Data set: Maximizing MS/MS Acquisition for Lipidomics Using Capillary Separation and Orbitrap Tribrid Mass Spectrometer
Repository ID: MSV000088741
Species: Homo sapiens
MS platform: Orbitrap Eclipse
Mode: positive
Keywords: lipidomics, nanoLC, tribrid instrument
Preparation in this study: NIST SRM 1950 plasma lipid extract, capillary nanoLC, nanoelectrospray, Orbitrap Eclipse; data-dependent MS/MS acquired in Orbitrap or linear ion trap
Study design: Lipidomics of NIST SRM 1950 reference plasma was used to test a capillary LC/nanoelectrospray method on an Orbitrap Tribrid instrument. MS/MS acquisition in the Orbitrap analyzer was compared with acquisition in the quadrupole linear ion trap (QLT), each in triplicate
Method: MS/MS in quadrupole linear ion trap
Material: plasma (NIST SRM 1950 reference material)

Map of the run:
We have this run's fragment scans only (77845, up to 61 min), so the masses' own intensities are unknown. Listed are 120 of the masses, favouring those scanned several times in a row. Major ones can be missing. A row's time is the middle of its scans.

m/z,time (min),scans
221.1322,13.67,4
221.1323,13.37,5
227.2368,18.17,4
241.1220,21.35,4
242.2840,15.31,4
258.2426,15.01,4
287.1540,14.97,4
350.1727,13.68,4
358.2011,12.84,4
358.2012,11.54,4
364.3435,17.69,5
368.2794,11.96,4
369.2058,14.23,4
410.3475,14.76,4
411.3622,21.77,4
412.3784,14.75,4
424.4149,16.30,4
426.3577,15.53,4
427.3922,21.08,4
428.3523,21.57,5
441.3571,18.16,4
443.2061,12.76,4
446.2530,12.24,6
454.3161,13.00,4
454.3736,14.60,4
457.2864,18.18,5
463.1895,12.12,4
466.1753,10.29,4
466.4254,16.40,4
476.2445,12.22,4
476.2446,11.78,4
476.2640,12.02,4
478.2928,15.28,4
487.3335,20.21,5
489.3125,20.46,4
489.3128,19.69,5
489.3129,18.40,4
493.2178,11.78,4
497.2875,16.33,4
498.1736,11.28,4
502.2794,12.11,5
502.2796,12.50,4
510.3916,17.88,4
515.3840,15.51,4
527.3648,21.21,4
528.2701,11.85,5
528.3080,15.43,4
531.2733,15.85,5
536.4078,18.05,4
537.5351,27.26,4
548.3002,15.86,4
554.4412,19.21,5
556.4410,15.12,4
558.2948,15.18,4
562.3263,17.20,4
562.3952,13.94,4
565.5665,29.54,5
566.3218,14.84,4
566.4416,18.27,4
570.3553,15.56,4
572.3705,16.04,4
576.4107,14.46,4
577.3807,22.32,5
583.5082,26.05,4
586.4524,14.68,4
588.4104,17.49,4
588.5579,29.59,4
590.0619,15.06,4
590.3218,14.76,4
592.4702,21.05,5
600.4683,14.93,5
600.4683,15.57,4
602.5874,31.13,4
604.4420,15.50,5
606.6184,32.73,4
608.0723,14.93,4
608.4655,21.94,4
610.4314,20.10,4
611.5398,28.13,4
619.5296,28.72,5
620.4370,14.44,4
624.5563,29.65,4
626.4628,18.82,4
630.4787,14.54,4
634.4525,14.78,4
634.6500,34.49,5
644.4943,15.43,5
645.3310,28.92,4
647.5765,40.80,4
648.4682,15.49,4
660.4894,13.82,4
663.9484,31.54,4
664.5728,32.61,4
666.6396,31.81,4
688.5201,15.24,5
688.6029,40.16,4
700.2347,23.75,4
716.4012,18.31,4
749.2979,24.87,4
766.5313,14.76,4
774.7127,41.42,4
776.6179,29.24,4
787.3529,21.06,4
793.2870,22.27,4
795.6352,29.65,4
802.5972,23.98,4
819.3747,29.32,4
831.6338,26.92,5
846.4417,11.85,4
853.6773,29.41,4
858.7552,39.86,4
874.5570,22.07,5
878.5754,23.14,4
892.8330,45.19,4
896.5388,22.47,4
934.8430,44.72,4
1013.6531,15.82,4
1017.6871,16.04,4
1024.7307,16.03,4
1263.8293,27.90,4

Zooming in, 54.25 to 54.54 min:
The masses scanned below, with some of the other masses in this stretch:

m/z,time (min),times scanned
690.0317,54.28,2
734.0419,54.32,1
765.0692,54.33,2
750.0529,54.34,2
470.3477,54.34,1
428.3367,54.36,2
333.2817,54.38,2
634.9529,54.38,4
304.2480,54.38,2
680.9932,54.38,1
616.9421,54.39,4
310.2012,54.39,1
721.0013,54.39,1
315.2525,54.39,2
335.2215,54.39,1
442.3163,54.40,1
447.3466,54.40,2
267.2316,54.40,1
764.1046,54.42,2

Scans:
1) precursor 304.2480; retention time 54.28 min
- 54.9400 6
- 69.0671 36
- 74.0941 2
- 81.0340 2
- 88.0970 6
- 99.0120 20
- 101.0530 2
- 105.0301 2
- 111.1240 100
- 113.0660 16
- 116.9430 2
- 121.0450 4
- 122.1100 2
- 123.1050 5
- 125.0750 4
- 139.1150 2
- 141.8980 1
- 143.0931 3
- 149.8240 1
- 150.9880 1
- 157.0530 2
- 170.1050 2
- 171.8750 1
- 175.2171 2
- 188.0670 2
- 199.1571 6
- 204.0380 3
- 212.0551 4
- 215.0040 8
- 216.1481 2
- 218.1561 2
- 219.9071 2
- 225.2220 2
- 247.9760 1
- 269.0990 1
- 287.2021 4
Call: Best ion formula, uncertain: C16H34NO4+. A better scan would help confirm this. Some main peaks are unassigned, so the spectrum may be mixed.

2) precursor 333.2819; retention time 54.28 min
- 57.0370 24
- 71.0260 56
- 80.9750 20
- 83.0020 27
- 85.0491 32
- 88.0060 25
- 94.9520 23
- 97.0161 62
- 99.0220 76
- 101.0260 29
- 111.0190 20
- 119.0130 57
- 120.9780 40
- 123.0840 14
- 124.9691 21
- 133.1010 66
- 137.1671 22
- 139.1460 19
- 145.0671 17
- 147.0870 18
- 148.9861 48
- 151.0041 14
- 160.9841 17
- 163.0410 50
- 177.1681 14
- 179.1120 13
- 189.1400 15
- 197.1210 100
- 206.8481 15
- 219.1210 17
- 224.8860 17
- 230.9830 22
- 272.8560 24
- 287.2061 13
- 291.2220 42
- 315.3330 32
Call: No annotation.

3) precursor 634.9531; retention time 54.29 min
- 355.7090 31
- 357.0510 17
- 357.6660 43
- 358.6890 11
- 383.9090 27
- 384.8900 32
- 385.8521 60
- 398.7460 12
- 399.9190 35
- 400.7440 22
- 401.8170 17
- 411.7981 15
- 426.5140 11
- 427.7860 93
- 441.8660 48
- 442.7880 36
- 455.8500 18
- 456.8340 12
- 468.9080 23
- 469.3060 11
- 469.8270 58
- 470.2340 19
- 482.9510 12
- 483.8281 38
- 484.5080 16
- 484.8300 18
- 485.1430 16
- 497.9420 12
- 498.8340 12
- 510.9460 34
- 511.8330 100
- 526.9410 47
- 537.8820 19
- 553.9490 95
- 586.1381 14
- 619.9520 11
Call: Likely inorganic or metal-containing ion. Estimated probability 0.65.

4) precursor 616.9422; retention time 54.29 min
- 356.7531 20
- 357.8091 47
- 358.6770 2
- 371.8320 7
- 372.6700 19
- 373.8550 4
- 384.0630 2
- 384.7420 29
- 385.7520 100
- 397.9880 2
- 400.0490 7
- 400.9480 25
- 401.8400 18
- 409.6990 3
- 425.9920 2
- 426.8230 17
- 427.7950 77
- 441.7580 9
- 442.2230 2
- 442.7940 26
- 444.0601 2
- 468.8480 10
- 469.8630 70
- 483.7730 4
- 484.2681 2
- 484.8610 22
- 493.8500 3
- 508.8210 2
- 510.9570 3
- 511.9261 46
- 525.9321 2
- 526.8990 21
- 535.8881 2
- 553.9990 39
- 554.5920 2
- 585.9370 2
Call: Likely inorganic or metal-containing ion. Estimated probability 0.65.

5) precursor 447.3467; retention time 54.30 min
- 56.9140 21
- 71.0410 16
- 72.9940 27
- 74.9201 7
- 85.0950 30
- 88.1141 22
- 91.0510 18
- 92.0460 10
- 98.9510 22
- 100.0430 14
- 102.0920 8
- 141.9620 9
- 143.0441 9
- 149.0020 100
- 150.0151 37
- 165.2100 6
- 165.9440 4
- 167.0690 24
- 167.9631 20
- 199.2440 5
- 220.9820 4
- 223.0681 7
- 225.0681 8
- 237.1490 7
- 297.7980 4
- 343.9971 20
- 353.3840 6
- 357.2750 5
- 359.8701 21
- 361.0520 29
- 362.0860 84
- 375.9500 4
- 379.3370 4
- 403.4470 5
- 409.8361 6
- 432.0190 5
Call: Best ion formula, uncertain: C28H47O4+. Some main peaks are unassigned, so the spectrum may be mixed.

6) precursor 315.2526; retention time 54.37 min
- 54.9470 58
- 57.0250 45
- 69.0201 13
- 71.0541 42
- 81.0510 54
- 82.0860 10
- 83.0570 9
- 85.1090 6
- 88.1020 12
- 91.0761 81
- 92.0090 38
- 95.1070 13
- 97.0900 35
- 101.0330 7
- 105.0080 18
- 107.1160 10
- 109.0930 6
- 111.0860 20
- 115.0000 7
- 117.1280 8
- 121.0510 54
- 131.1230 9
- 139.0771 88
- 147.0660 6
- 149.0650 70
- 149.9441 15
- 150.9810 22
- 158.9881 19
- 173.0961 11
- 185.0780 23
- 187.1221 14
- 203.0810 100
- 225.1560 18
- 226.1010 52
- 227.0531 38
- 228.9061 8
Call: Best ion formula, uncertain: C18H35O4+. A better scan would help confirm this. Some main peaks are unassigned, so the spectrum may be mixed.

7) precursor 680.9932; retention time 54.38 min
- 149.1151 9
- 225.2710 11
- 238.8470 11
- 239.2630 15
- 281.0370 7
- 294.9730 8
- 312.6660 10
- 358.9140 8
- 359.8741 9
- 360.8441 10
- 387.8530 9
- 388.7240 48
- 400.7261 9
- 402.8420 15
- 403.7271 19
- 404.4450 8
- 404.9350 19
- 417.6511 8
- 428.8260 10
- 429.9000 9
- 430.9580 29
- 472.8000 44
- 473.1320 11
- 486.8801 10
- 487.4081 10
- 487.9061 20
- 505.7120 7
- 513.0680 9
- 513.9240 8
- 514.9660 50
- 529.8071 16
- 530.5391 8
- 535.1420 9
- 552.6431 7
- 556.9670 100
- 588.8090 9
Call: Likely inorganic or metal-containing ion. Estimated probability 0.65.

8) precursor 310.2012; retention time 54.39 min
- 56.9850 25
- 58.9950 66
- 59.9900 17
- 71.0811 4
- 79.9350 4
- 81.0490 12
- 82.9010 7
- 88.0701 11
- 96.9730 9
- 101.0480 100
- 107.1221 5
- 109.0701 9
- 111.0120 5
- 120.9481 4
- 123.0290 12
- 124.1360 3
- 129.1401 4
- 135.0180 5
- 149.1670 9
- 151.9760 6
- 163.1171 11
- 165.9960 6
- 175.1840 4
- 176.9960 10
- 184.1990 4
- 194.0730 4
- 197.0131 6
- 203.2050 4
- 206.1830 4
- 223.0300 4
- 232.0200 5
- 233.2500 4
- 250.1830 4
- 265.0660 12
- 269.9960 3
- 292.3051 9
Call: Best ion formula, uncertain: C17H28NO4+. Some main peaks are unassigned, so the spectrum may be mixed.

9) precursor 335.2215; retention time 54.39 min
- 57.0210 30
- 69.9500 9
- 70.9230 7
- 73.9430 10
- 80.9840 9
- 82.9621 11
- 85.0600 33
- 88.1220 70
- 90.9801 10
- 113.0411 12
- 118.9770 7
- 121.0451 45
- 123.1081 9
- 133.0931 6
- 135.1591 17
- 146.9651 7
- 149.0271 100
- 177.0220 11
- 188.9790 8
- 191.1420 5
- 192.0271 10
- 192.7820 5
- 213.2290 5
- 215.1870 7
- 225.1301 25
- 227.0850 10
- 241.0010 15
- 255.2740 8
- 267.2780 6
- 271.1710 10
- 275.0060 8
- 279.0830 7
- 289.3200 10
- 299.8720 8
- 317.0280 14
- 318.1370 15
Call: Best ion formula, uncertain: C20H31O4+.

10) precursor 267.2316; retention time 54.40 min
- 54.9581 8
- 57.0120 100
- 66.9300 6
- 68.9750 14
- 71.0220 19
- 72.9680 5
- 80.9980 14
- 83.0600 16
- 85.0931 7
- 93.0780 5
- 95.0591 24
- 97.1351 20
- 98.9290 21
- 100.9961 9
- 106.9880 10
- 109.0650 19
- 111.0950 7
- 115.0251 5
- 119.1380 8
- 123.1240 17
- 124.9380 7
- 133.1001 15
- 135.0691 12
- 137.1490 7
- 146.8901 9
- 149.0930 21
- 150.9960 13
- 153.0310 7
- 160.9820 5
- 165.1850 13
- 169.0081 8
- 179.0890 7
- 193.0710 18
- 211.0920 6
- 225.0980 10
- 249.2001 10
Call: Best ion formula, uncertain: C17H31O2+. Some main peaks are unassigned, so the spectrum may be mixed.

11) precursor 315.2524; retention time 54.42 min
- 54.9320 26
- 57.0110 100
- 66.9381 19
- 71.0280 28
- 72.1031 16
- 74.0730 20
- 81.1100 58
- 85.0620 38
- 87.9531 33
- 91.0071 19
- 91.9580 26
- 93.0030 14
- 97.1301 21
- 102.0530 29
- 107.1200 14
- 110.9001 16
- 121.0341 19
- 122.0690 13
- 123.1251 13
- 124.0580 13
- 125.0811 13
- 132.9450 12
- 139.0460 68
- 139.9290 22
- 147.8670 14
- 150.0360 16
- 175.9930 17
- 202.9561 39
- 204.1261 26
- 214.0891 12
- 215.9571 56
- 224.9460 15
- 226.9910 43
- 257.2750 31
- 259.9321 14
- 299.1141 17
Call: Best ion formula, uncertain: C18H35O4+. A better scan would help confirm this. Some main peaks are unassigned, so the spectrum may be mixed.

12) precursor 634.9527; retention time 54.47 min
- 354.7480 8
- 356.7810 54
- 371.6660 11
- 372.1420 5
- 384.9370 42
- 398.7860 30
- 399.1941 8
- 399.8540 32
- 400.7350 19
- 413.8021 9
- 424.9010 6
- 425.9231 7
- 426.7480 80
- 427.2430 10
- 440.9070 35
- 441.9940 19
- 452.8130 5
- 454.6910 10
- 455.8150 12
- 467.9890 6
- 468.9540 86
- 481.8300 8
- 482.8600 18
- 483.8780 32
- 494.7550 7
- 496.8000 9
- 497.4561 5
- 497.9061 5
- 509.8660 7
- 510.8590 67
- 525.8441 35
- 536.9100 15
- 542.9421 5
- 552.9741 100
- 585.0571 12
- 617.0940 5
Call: Likely inorganic or metal-containing ion. Estimated probability 0.65.

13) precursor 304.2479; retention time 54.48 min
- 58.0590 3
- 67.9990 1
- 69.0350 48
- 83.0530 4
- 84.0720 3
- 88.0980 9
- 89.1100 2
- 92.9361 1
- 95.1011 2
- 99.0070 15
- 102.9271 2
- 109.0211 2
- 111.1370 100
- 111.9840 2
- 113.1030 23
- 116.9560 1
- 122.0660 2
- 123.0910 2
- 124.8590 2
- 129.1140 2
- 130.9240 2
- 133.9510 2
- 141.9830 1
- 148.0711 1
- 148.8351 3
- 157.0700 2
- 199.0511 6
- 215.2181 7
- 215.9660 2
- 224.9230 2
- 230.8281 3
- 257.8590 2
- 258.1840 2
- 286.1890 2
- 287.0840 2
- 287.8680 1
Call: Best ion formula, uncertain: C16H34NO4+. A better scan would help confirm this. Some main peaks are unassigned, so the spectrum may be mixed.

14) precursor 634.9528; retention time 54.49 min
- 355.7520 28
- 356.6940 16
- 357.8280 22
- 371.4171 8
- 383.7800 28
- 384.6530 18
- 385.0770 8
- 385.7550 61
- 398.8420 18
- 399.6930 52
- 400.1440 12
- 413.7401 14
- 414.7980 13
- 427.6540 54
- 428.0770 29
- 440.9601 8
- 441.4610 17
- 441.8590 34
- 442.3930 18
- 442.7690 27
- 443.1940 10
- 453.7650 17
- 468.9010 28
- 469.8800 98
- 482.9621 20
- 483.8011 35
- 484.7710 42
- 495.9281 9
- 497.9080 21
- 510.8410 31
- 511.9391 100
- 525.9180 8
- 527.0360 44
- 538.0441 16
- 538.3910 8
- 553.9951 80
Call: Likely inorganic or metal-containing ion. Estimated probability 0.65.

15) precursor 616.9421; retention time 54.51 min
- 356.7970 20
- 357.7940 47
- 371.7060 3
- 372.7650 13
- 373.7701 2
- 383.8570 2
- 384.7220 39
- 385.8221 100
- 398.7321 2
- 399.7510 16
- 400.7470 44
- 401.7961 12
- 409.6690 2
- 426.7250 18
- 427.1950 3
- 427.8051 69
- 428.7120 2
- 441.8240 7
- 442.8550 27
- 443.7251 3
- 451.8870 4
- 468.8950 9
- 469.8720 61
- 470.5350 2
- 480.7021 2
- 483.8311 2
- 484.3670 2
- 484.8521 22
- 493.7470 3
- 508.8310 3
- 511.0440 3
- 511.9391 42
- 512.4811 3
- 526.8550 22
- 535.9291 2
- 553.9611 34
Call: Likely inorganic or metal-containing ion. Estimated probability 0.65.

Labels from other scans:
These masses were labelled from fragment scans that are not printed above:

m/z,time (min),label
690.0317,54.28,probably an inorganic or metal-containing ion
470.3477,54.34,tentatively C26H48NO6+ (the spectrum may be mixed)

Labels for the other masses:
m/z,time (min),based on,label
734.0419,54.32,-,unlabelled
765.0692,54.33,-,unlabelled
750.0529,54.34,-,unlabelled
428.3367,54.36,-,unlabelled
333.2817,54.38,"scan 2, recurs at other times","unlabelled (perhaps background, or a peak's tail)"
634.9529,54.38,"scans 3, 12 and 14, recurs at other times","probably an inorganic or metal-containing ion (perhaps background, or a peak's tail)"
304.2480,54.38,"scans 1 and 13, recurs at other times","tentatively C16H34NO4+ (the spectrum may be mixed) (perhaps background, or a peak's tail)"
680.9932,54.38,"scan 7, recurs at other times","probably an inorganic or metal-containing ion (perhaps background, or a peak's tail)"
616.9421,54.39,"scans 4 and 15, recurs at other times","probably an inorganic or metal-containing ion (perhaps background, or a peak's tail)"
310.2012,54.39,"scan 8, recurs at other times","tentatively C17H28NO4+ (the spectrum may be mixed) (perhaps background, or a peak's tail)"
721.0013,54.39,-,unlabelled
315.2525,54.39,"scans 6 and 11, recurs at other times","tentatively C18H35O4+ (the spectrum may be mixed) (perhaps background, or a peak's tail)"
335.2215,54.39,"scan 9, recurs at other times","tentatively C20H31O4+ (perhaps background, or a peak's tail)"
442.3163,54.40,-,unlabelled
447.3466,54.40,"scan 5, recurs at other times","tentatively C28H47O4+ (the spectrum may be mixed) (perhaps background, or a peak's tail)"
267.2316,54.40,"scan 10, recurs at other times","tentatively C17H31O2+ (the spectrum may be mixed) (perhaps background, or a peak's tail)"
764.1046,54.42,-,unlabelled